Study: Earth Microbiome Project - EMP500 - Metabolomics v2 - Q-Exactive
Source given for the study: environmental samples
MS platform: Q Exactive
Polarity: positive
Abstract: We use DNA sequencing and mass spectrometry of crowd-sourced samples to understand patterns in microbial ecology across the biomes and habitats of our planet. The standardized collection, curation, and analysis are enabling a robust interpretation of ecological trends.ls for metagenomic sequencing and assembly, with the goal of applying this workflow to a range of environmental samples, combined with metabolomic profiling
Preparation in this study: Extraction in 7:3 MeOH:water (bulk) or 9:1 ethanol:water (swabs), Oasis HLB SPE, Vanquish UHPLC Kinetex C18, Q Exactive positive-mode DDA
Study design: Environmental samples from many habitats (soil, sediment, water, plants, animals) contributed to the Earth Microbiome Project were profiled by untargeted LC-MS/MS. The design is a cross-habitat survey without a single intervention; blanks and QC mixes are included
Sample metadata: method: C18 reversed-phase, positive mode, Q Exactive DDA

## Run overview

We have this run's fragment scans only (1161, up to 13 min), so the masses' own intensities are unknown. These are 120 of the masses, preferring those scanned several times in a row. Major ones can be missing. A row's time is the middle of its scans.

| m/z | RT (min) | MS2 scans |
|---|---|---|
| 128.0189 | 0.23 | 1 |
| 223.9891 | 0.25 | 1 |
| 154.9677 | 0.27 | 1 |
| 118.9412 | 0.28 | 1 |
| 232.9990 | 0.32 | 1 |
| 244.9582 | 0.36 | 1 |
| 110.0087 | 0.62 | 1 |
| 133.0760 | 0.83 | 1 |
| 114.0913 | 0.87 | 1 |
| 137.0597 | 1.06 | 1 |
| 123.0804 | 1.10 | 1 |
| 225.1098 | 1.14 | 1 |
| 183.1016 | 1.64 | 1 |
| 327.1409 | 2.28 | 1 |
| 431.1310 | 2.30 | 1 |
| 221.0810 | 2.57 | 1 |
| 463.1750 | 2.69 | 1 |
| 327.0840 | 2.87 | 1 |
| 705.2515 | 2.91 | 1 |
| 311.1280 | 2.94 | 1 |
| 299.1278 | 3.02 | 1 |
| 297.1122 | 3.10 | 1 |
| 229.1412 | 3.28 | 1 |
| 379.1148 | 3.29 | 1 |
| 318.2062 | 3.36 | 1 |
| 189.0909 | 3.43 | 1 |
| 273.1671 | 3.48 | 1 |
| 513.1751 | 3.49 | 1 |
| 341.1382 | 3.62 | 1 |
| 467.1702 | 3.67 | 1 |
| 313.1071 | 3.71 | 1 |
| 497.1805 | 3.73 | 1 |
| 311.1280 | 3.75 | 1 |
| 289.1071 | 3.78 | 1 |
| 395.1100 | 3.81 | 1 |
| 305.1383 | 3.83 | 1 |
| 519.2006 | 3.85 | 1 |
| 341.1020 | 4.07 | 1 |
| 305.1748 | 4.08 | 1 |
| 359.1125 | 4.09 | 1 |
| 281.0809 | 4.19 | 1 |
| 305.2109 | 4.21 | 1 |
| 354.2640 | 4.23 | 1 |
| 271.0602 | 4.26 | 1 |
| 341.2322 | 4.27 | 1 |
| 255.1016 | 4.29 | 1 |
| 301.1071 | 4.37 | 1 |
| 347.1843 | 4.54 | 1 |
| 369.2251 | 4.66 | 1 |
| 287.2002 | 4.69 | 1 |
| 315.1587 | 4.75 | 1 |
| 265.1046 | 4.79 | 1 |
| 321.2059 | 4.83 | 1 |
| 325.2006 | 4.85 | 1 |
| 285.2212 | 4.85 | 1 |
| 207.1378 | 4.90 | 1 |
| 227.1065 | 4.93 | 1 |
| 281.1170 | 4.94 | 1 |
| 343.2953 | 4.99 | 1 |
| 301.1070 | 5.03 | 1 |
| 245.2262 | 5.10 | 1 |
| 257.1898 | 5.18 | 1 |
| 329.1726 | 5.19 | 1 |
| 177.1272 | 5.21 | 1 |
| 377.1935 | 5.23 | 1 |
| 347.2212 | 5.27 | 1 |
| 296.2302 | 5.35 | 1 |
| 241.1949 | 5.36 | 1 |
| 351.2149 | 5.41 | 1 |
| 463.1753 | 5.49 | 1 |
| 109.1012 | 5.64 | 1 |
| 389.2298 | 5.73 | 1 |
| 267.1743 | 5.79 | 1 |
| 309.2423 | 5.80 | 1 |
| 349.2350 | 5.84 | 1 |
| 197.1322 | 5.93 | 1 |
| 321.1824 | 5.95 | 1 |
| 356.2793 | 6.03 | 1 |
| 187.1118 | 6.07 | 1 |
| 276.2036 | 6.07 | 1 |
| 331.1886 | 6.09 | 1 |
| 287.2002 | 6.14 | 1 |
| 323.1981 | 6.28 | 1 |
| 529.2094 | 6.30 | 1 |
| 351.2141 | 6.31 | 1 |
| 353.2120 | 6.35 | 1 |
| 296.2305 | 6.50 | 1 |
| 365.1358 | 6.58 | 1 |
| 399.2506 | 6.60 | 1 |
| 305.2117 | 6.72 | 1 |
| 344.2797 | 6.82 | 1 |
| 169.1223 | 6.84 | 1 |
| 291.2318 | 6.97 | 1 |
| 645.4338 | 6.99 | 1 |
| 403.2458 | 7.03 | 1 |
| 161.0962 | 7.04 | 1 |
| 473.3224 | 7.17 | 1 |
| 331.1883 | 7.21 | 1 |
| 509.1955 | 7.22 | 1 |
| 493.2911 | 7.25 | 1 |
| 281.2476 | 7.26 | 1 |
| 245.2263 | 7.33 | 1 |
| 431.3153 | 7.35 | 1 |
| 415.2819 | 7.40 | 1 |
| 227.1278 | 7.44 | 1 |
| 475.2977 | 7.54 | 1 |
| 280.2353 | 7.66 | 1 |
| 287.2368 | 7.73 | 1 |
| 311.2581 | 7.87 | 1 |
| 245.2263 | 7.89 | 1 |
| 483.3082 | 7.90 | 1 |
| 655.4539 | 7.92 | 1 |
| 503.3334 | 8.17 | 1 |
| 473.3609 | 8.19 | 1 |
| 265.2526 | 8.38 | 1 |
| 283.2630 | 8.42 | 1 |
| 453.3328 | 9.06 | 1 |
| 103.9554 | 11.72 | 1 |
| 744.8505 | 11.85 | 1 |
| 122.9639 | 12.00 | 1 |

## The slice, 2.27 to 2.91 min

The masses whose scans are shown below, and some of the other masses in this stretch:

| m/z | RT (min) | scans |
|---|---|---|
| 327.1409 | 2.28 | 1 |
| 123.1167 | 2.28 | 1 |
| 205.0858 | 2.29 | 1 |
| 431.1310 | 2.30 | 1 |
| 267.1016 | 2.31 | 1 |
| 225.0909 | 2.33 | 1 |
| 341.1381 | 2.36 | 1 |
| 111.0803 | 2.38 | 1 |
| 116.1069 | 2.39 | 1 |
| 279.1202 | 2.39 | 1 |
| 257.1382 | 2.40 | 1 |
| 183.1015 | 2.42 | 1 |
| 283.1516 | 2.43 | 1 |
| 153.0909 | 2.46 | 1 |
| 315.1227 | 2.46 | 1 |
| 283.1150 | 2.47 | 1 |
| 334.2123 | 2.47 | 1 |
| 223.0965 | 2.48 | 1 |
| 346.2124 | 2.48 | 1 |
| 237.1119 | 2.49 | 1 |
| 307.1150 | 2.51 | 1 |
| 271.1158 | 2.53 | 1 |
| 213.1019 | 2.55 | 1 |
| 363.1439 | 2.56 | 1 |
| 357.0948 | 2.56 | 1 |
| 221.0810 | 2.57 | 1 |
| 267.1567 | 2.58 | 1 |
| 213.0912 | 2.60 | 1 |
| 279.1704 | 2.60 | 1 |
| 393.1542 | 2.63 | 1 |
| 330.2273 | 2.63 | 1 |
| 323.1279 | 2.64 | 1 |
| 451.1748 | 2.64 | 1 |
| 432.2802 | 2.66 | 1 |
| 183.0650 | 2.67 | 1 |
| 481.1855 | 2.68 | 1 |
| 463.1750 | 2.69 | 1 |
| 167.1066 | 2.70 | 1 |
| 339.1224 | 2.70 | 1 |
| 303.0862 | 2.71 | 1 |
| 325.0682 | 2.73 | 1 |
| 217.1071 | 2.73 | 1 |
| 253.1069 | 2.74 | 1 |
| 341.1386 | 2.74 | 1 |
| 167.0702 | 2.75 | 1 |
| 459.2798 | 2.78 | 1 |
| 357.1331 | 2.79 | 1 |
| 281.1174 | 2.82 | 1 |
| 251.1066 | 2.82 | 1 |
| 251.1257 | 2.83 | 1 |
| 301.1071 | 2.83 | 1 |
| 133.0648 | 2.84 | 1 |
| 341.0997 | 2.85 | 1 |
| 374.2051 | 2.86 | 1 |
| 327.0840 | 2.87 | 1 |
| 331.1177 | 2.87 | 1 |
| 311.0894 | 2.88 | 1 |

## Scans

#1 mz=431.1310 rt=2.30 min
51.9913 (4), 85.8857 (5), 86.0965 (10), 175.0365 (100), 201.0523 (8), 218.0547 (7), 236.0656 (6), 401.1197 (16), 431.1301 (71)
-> Losses from the precursor: CH2O to 401.1197. By mass alone: 86.0965 C5H12N+.

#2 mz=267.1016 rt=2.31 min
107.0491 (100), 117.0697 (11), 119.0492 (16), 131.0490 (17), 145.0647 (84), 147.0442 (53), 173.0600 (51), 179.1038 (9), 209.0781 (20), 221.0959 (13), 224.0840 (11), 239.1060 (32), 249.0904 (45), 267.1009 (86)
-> Ion formula C17H15O3+; adduct and structure open. Confidence 1.00.
Assigned peaks:
267.1009 = precursor
249.0904 = C17H13O2+
239.1060 = C16H15O2+
224.0840 = C15H12O2+•
221.0959 = C16H13O+
173.0600 = C11H9O2+
147.0442 = C9H7O2+
145.0647 = C10H9O+
131.0490 = C9H7O+
119.0492 = C8H7O+
117.0697 = C9H9+
107.0491 = C7H7O+

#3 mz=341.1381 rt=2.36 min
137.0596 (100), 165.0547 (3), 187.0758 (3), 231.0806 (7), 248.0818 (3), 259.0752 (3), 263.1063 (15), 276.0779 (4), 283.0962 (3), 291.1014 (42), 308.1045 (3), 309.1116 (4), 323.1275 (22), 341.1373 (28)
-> Ion formula C20H21O5+; adduct and structure open. Confidence 1.00.
Assigned peaks:
341.1373 = precursor
323.1275 = C20H19O4+
291.1014 = C19H15O3+
263.1063 = C18H15O2+
231.0806 = C17H11O+
137.0596 = C8H9O2+

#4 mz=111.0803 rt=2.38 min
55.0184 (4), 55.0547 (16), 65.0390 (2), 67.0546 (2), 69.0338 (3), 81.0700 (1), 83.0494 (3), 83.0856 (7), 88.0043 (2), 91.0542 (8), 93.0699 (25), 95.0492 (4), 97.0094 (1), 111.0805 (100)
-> C7H11O+; most likely C7H10O as [M+H]+. No structure assigned. Confidence 0.86.
Assigned peaks:
111.0805 = precursor
95.0492 = C6H7O+
93.0699 = C7H9+
83.0856 = C6H11+
83.0494 = C5H7O+
81.0700 = C6H9+
69.0338 = C4H5O+
67.0546 = C5H7+
65.0390 = C5H5+
55.0547 = C4H7+
55.0184 = C3H3O+

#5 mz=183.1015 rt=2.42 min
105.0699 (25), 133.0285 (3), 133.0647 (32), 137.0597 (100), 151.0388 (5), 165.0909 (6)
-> [M+H]+ of C10H14O3; best candidate, uncertain: Dihydroconiferyl alcohol, COc1cc(CCCO)ccc1O. Confidence 0.69. Class: Phenols.
Assigned peaks:
165.0909 = C10H13O2+
137.0597 = C8H9O2+
133.0647 = C9H9O+
105.0699 = C8H9+
Structure candidates for C10H14O3 [M+H]+, most likely first:
0.69 Dihydroconiferyl alcohol, COc1cc(CCCO)ccc1O
0.06 5-(3-Hydroxypropyl)-2-methoxyphenol, COc1ccc(CCCO)cc1O
0.25 none of these

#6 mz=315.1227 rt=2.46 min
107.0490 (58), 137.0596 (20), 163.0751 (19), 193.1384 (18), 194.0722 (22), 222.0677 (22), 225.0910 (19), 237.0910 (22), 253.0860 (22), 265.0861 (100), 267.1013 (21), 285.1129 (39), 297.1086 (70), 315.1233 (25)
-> Ion formula C18H19O5+; adduct and structure open. Confidence 1.00.
Assigned peaks:
315.1233 = precursor
285.1129 = C17H17O4+
267.1013 = C17H15O3+
265.0861 = C17H13O3+
253.0860 = C16H13O3+
237.0910 = C16H13O2+
225.0910 = C15H13O2+
222.0677 = C15H10O2+•
194.0722 = C14H10O+•
163.0751 = C10H11O2+
137.0596 = C8H9O2+
107.0490 = C7H7O+

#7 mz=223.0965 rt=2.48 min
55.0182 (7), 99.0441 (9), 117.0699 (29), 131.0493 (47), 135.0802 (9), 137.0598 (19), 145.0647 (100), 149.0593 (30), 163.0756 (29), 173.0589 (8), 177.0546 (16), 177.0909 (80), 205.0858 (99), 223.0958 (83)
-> C12H15O4+; most likely C12H14O4 as [M+H]+. No structure assigned. Confidence 0.88.
Assigned peaks:
223.0958 = precursor
205.0858 = C12H13O3+
177.0909 = C11H13O2+
177.0546 = C10H9O3+
173.0589 = C11H9O2+
163.0756 = C10H11O2+
149.0593 = C9H9O2+
145.0647 = C10H9O+
137.0598 = C8H9O2+
135.0802 = C9H11O+
131.0493 = C9H7O+
117.0699 = C9H9+
99.0441 = C5H7O2+
55.0182 = C3H3O+

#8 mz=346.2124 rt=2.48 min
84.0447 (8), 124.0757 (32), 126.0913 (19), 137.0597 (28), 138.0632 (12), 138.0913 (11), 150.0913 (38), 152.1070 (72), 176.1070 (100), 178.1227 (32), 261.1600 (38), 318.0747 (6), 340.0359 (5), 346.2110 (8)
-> Tentative composition C19H28N3O3+. Confidence 0.60.
Assigned peaks:
346.2110 = precursor
261.1600 = C15H21N2O2+
178.1227 = C11H16NO+
176.1070 = C11H14NO+
152.1070 = C9H14NO+
150.0913 = C9H12NO+
138.0913 = C8H12NO+
137.0597 = C8H9O2+
126.0913 = C7H12NO+
124.0757 = C7H10NO+
84.0447 = C4H6NO+

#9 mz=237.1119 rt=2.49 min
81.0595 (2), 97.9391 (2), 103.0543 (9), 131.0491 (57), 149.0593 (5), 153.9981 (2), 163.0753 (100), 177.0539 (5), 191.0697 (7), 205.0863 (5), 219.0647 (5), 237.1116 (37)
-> [M+H]+ of C13H16O4; best candidate, uncertain: ethyl 4-(4-hydroxy-3-methoxyphenyl)but-3-enoate, CCOC(=O)CC=Cc1ccc(O)c(OC)c1. Confidence 0.59.
Assigned peaks:
237.1116 = precursor
205.0863 = C12H13O3+
191.0697 = C11H11O3+
177.0539 = C10H9O3+
163.0753 = C10H11O2+
149.0593 = C9H9O2+
131.0491 = C9H7O+
103.0543 = C8H7+
Structure candidates for C13H16O4 [M+H]+, most likely first:
0.59 ethyl 4-(4-hydroxy-3-methoxyphenyl)but-3-enoate, CCOC(=O)CC=Cc1ccc(O)c(OC)c1
0.41 none of these

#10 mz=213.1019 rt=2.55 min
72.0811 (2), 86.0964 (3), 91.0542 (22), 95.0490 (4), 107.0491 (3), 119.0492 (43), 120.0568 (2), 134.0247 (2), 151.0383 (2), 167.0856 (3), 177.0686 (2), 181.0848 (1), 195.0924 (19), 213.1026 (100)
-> C13H13N2O+; most likely C13H12N2O as [M+H]+. No structure assigned. Confidence 0.91.
Assigned peaks:
213.1026 = precursor
195.0924 = C13H11N2+
119.0492 = C8H7O+
107.0491 = C7H7O+
95.0490 = C6H7O+
91.0542 = C7H7+

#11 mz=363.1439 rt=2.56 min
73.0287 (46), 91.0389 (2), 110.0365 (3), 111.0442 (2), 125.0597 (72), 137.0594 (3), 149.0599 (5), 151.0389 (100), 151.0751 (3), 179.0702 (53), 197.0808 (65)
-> Tentative composition C19H23O7+. Confidence 0.87.
Assigned peaks:
197.0808 = C10H13O4+
179.0702 = C10H11O3+
151.0389 = C8H7O3+
149.0599 = C9H9O2+
125.0597 = C7H9O2+
73.0287 = C3H5O2+

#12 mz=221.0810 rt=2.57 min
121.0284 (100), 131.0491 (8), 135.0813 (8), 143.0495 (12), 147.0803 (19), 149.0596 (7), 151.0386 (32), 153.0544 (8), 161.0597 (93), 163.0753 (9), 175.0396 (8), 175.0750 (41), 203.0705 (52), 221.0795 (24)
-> Ion formula C12H13O4+; adduct and structure open. Confidence 0.99.
Assigned peaks:
221.0795 = precursor
203.0705 = C12H11O3+
175.0750 = C11H11O2+
175.0396 = C10H7O3+
163.0753 = C10H11O2+
161.0597 = C10H9O2+
153.0544 = C8H9O3+
151.0386 = C8H7O3+
149.0596 = C9H9O2+
147.0803 = C10H11O+
143.0495 = C10H7O+
135.0813 = C9H11O+
131.0491 = C9H7O+
121.0284 = C7H5O2+

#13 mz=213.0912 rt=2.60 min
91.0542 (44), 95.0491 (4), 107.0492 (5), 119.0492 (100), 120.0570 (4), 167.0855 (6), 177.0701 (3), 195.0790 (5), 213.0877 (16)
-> Ion formula C14H13O2+; adduct and structure open. Confidence 1.00. Class: Stilbenes.
Assigned peaks:
167.0855 = C13H11+
119.0492 = C8H7O+
107.0492 = C7H7O+
91.0542 = C7H7+

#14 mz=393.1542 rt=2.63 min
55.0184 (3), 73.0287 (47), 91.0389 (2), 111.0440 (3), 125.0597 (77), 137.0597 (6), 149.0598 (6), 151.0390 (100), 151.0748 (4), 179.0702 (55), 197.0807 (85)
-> Ion formula C20H25O8+; adduct and structure open. Confidence 1.00. Class: Organooxygen compounds.
Assigned peaks:
197.0807 = C10H13O4+
179.0702 = C10H11O3+
151.0748 = C9H11O2+
151.0390 = C8H7O3+
149.0598 = C9H9O2+
137.0597 = C8H9O2+
125.0597 = C7H9O2+
73.0287 = C3H5O2+

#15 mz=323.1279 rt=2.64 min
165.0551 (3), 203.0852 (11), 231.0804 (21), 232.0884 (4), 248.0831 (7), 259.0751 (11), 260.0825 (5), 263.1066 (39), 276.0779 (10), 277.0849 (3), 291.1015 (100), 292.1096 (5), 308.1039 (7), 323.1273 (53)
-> Ion formula C20H19O4+; adduct and structure open. Confidence 1.00.
Assigned peaks:
323.1273 = precursor
291.1015 = C19H15O3+
263.1066 = C18H15O2+
259.0751 = C18H11O2+
231.0804 = C17H11O+
203.0852 = C16H11+

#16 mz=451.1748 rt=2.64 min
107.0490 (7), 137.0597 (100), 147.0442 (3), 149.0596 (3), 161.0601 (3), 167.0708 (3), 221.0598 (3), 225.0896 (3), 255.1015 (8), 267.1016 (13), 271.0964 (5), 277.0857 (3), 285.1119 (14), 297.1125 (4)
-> C26H27O7+; most likely C26H26O7 as [M+H]+. No structure assigned. Confidence 0.85.
Assigned peaks:
297.1125 = C18H17O4+
285.1119 = C17H17O4+
271.0964 = C16H15O4+
267.1016 = C17H15O3+
255.1015 = C16H15O3+
137.0597 = C8H9O2+
107.0490 = C7H7O+
Structure candidates for C26H26O7 [M+H]+, most likely first:
0.30 COc1cc(C2Oc3cc(OCCO)c4c(c3CC2O)CCc2cc(O)ccc2-4)ccc1O
0.70 none of these

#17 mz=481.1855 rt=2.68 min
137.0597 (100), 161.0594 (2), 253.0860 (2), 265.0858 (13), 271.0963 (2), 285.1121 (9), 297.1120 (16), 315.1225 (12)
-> Tentative composition C27H29O8+. Confidence 0.86.
Assigned peaks:
315.1225 = C18H19O5+
297.1120 = C18H17O4+
285.1121 = C17H17O4+
265.0858 = C17H13O3+
137.0597 = C8H9O2+

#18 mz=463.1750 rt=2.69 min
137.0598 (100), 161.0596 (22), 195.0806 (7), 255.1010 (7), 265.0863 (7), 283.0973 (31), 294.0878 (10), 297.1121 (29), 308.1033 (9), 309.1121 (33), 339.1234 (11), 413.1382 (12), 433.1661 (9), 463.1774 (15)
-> Tentative composition C27H27O7+. Another ion of the same compound would help confirm this. Confidence 0.84.
Assigned peaks:
463.1774 = precursor
413.1382 = C26H21O5+
339.1234 = C20H19O5+
309.1121 = C19H17O4+
297.1121 = C18H17O4+
294.0878 = C18H14O4+•
283.0973 = C17H15O4+
265.0863 = C17H13O3+
255.1010 = C16H15O3+
195.0806 = C14H11O+
161.0596 = C10H9O2+
137.0598 = C8H9O2+

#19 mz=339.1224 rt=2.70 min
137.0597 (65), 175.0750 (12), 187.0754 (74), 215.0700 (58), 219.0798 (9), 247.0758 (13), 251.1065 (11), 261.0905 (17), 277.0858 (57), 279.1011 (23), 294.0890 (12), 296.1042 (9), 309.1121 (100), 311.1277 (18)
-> Ion formula C20H19O5+; adduct and structure open. Confidence 1.00.
Assigned peaks:
311.1277 = C19H19O4+
309.1121 = C19H17O4+
294.0890 = C18H14O4+•
279.1011 = C18H15O3+
277.0858 = C18H13O3+
261.0905 = C18H13O2+
251.1065 = C17H15O2+
247.0758 = C17H11O2+
219.0798 = C16H11O+
215.0700 = C13H11O3+
187.0754 = C12H11O2+
175.0750 = C11H11O2+
137.0597 = C8H9O2+

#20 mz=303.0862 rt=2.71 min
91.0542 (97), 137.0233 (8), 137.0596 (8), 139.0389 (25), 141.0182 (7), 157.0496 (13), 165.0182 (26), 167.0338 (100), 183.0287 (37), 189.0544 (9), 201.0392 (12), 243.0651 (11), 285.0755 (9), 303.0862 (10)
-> C16H15O6+; most likely C16H14O6 as [M+H]+. No structure assigned. Confidence 0.87.
Assigned peaks:
303.0862 = precursor
285.0755 = C16H13O5+
243.0651 = C14H11O4+
201.0392 = C8H9O6+
189.0544 = C11H9O3+
183.0287 = C8H7O5+
167.0338 = C8H7O4+
165.0182 = C8H5O4+
157.0496 = C7H9O4+
141.0182 = C6H5O4+
139.0389 = C7H7O3+
137.0596 = C8H9O2+
137.0233 = C7H5O3+
91.0542 = C7H7+

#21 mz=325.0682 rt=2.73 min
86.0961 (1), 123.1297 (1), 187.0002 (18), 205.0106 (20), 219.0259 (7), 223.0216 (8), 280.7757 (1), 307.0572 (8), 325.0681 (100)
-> Appears at about the same time as scan 20, and the two masses fit one molecule, C16H14O6, as [M+H]+ there and [M+Na]+ here. The ion is then C16H14NaO6+.
Assigned peaks:
325.0681 = precursor
307.0572 = C16H12NaO5+
223.0216 = C8H8NaO6+
219.0259 = C9H8NaO5+
205.0106 = C8H6NaO5+

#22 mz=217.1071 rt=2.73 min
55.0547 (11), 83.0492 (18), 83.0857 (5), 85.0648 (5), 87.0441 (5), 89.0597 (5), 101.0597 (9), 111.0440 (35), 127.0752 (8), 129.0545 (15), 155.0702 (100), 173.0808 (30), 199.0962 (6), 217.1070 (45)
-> Ion formula C10H17O5+; adduct and structure open. Confidence 0.90.
Assigned peaks:
217.1070 = precursor
199.0962 = C10H15O4+
173.0808 = C8H13O4+
155.0702 = C8H11O3+
129.0545 = C6H9O3+
127.0752 = C7H11O2+
111.0440 = C6H7O2+
101.0597 = C5H9O2+
89.0597 = C4H9O2+
87.0441 = C4H7O2+
85.0648 = C5H9O+
83.0857 = C6H11+
83.0492 = C5H7O+
55.0547 = C4H7+

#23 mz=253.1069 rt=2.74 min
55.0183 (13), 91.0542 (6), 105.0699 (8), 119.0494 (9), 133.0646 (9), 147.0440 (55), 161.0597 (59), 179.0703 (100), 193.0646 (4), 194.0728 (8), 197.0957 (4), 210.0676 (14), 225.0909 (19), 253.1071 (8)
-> Ion formula C13H17O5+; adduct and structure open. Confidence 1.00.
Assigned peaks:
253.1071 = precursor
179.0703 = C10H11O3+
161.0597 = C10H9O2+
147.0440 = C9H7O2+
133.0646 = C9H9O+
119.0494 = C8H7O+
105.0699 = C8H9+
91.0542 = C7H7+
55.0183 = C3H3O+
Structure candidates for C13H16O5 [M+H]+, most likely first:
0.28 COc1cc(C=CC=O)ccc1OC(CO)CO
0.72 none of these

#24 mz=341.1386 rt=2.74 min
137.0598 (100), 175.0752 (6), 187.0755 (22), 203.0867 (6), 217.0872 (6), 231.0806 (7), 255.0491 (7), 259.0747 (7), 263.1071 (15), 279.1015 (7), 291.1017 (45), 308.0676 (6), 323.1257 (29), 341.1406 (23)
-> Ion formula C20H21O5+; adduct and structure open. Confidence 1.00.
Assigned peaks:
341.1406 = precursor
291.1017 = C19H15O3+
279.1015 = C18H15O3+
263.1071 = C18H15O2+
259.0747 = C18H11O2+
231.0806 = C17H11O+
187.0755 = C12H11O2+
175.0752 = C11H11O2+
137.0598 = C8H9O2+

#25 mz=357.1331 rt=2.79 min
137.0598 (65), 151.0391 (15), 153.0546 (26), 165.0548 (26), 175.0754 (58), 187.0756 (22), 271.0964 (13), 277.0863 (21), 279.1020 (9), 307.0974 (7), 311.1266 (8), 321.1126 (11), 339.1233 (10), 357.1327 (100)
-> Ion formula C20H21O6+; adduct and structure open. Confidence 1.00.
Assigned peaks:
357.1327 = precursor
339.1233 = C20H19O5+
321.1126 = C20H17O4+
279.1020 = C18H15O3+
277.0863 = C18H13O3+
271.0964 = C16H15O4+
187.0756 = C12H11O2+
175.0754 = C11H11O2+
165.0548 = C9H9O3+
153.0546 = C8H9O3+
151.0391 = C8H7O3+
137.0598 = C8H9O2+

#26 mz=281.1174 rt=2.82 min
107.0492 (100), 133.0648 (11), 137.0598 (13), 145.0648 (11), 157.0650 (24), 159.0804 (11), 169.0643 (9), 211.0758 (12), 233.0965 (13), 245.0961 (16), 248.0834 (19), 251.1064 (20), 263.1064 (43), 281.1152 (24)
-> Ion formula C18H17O3+; adduct and structure open. Confidence 1.00.
Assigned peaks:
281.1152 = precursor
263.1064 = C18H15O2+
251.1064 = C17H15O2+
248.0834 = C17H12O2+•
245.0961 = C18H13O+
233.0965 = C17H13O+
211.0758 = C14H11O2+
169.0643 = C12H9O+
159.0804 = C11H11O+
157.0650 = C11H9O+
145.0648 = C10H9O+
137.0598 = C8H9O2+
133.0648 = C9H9O+
107.0492 = C7H7O+

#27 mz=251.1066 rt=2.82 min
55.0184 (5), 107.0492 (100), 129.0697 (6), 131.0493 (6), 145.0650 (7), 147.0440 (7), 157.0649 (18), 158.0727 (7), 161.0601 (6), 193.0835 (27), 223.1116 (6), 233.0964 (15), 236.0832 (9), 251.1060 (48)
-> Ion formula C17H15O2+; adduct and structure open. Confidence 0.99.
Assigned peaks:
251.1060 = precursor
233.0964 = C17H13O+
223.1116 = C16H15O+
161.0601 = C10H9O2+
157.0649 = C11H9O+
147.0440 = C9H7O2+
145.0650 = C10H9O+
131.0493 = C9H7O+
129.0697 = C10H9+
107.0492 = C7H7O+
55.0184 = C3H3O+

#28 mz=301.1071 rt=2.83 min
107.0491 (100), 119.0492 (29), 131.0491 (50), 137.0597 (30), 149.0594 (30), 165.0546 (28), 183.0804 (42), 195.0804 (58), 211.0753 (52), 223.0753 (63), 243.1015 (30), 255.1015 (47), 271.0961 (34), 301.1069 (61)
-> Ion formula C17H17O5+; adduct and structure open. Confidence 1.00.
Assigned peaks:
301.1069 = precursor
271.0961 = C16H15O4+
255.1015 = C16H15O3+
243.1015 = C15H15O3+
223.0753 = C15H11O2+
211.0753 = C14H11O2+
195.0804 = C14H11O+
183.0804 = C13H11O+
165.0546 = C9H9O3+
149.0594 = C9H9O2+
137.0597 = C8H9O2+
131.0491 = C9H7O+
119.0492 = C8H7O+
107.0491 = C7H7O+

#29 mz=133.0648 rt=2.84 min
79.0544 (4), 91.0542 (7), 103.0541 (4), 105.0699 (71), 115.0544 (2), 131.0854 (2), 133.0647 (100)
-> Ion formula C9H9O+; adduct and structure open. Confidence 1.00.
Assigned peaks:
133.0647 = precursor
105.0699 = C8H9+
103.0541 = C8H7+
91.0542 = C7H7+
79.0544 = C6H7+

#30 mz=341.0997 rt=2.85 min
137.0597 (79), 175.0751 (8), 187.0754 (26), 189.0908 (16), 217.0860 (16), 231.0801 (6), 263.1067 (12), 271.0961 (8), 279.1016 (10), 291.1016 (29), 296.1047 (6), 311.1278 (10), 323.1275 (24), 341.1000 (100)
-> C17H18NaO6+; most likely C17H18O6 as [M+Na]+. No structure assigned. Another ion of the same compound would help confirm this. Confidence 0.86.
Assigned peaks:
341.1000 = precursor
271.0961 = C16H15O4+
217.0860 = C13H13O3+
189.0908 = C12H13O2+
187.0754 = C12H11O2+
175.0751 = C11H11O2+
137.0597 = C8H9O2+

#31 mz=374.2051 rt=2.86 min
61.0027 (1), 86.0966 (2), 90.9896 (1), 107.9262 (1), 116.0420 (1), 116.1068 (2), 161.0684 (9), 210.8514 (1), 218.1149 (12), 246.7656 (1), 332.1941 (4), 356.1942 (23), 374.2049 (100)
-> Tentative composition C18H29N3NaO4+. Confidence 0.74.
Assigned peaks:
374.2049 = precursor
356.1942 = C18H27N3NaO3+
332.1941 = C16H27N3NaO3+
218.1149 = C11H17NNaO2+
161.0684 = C7H10N2NaO+
116.1068 = C6H14NO+
90.9896 = C2N2NaO+
86.0966 = C5H12N+

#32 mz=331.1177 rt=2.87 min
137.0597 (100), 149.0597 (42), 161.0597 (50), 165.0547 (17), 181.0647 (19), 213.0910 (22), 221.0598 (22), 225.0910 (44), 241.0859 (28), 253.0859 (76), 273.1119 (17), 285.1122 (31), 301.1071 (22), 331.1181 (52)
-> C18H19O6+; most likely C18H18O6 as [M+H]+. No structure assigned. Confidence 0.96.
Assigned peaks:
331.1181 = precursor
301.1071 = C17H17O5+
285.1122 = C17H17O4+
273.1119 = C16H17O4+
253.0859 = C16H13O3+
241.0859 = C15H13O3+
225.0910 = C15H13O2+
221.0598 = C15H9O2+
213.0910 = C14H13O2+
181.0647 = C13H9O+
165.0547 = C9H9O3+
161.0597 = C10H9O2+
149.0597 = C9H9O2+
137.0597 = C8H9O2+
Structure candidates for C18H18O6 [M+H]+, most likely first:
0.18 Ficusal, COc1cc(C2Oc3c(OC)cc(C=O)cc3C2CO)ccc1O
0.05 COc1cc(O)cc(C2Oc3c(OC)cc(C=O)cc3C2CO)c1
0.05 3,4-bis(4-hydroxy-3-methoxyphenyl)oxolan-2-one, COc1cc(C2COC(=O)C2c2ccc(O)c(OC)c2)ccc1O
0.72 none of these

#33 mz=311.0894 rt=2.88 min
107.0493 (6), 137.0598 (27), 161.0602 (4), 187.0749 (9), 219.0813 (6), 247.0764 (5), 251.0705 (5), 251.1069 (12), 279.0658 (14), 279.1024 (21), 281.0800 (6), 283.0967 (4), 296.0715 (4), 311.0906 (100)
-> Losses from the precursor: CH2O to 281.0800. By mass alone: 137.0598 C8H9O2+, 107.0493 C7H7O+.

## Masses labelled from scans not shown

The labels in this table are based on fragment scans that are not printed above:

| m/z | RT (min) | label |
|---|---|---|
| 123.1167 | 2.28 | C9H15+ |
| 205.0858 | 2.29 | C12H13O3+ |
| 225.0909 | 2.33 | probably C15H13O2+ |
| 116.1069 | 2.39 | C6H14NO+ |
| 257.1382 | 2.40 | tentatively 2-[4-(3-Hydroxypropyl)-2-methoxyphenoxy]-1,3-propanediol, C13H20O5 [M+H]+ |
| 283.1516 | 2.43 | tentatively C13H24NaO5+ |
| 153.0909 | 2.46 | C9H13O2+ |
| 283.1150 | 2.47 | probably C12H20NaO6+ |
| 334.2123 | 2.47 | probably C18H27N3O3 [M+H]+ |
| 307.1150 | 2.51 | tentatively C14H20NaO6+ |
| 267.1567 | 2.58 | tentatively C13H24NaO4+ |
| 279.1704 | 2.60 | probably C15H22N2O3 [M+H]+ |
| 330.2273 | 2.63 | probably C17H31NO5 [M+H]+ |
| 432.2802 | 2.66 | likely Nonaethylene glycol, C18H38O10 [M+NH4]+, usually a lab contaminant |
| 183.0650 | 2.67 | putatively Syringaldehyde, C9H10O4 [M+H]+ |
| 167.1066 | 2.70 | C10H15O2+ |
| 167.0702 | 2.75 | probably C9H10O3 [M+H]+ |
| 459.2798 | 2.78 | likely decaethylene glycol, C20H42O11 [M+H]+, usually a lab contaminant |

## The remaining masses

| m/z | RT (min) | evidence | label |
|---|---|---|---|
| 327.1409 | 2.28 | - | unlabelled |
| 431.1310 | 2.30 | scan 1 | unlabelled |
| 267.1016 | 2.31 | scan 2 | C17H15O3+ |
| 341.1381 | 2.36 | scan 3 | C20H21O5+ |
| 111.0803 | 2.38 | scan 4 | probably C7H10O [M+H]+ |
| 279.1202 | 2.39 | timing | probably [M+Na]+ of the molecule that gives 257.1382 (C13H20O5) |
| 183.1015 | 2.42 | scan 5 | tentatively Dihydroconiferyl alcohol, C10H14O3 [M+H]+ |
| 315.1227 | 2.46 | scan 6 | C18H19O5+ |
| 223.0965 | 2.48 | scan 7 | probably C12H14O4 [M+H]+ |
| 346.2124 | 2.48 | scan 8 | tentatively C19H28N3O3+ |
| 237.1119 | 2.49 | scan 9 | tentatively ethyl 4-(4-hydroxy-3-methoxyphenyl)but-3-enoate, C13H16O4 [M+H]+ |
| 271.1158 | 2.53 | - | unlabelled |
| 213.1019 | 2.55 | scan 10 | probably C13H12N2O [M+H]+ |
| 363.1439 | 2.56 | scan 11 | tentatively C19H23O7+ |
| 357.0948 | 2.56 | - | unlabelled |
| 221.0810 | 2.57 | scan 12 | C12H13O4+ |
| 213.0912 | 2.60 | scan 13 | C14H13O2+ |
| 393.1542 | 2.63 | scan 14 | C20H25O8+ |
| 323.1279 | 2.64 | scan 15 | C20H19O4+ |
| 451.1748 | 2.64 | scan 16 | probably C26H26O7 [M+H]+ |
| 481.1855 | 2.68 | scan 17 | tentatively C27H29O8+ |
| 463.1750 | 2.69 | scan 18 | tentatively C27H27O7+ |
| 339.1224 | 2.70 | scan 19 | C20H19O5+ |
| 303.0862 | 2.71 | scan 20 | probably C16H14O6 [M+H]+ |
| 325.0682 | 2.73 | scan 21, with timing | probably [M+Na]+ of the molecule that gives 303.0862 (C16H14O6) |
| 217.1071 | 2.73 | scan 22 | C10H17O5+ |
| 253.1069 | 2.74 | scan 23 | C13H17O5+ |
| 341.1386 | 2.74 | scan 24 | C20H21O5+ |
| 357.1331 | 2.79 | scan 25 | C20H21O6+ |
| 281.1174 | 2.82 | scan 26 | C18H17O3+ |
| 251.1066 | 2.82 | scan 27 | C17H15O2+ |
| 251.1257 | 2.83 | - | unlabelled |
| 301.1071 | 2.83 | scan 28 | C17H17O5+ |
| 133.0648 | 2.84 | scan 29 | C9H9O+ |
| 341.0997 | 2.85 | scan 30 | probably C17H18O6 [M+Na]+ |
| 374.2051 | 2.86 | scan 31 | tentatively C18H29N3NaO4+ |
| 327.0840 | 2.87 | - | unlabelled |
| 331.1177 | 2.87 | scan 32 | probably C18H18O6 [M+H]+ |
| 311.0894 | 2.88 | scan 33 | unlabelled |

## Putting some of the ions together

- At 2.40 min, 2 masses probably come from one molecule, tentatively 2-[4-(3-Hydroxypropyl)-2-methoxyphenoxy]-1,3-propanediol (C13H20O5): 257.1382 [M+H]+ and 279.1202 [M+Na]+.
- At 2.71 min, 2 masses probably come from one molecule, C16H14O6: 303.0862 [M+H]+ and 325.0682 [M+Na]+.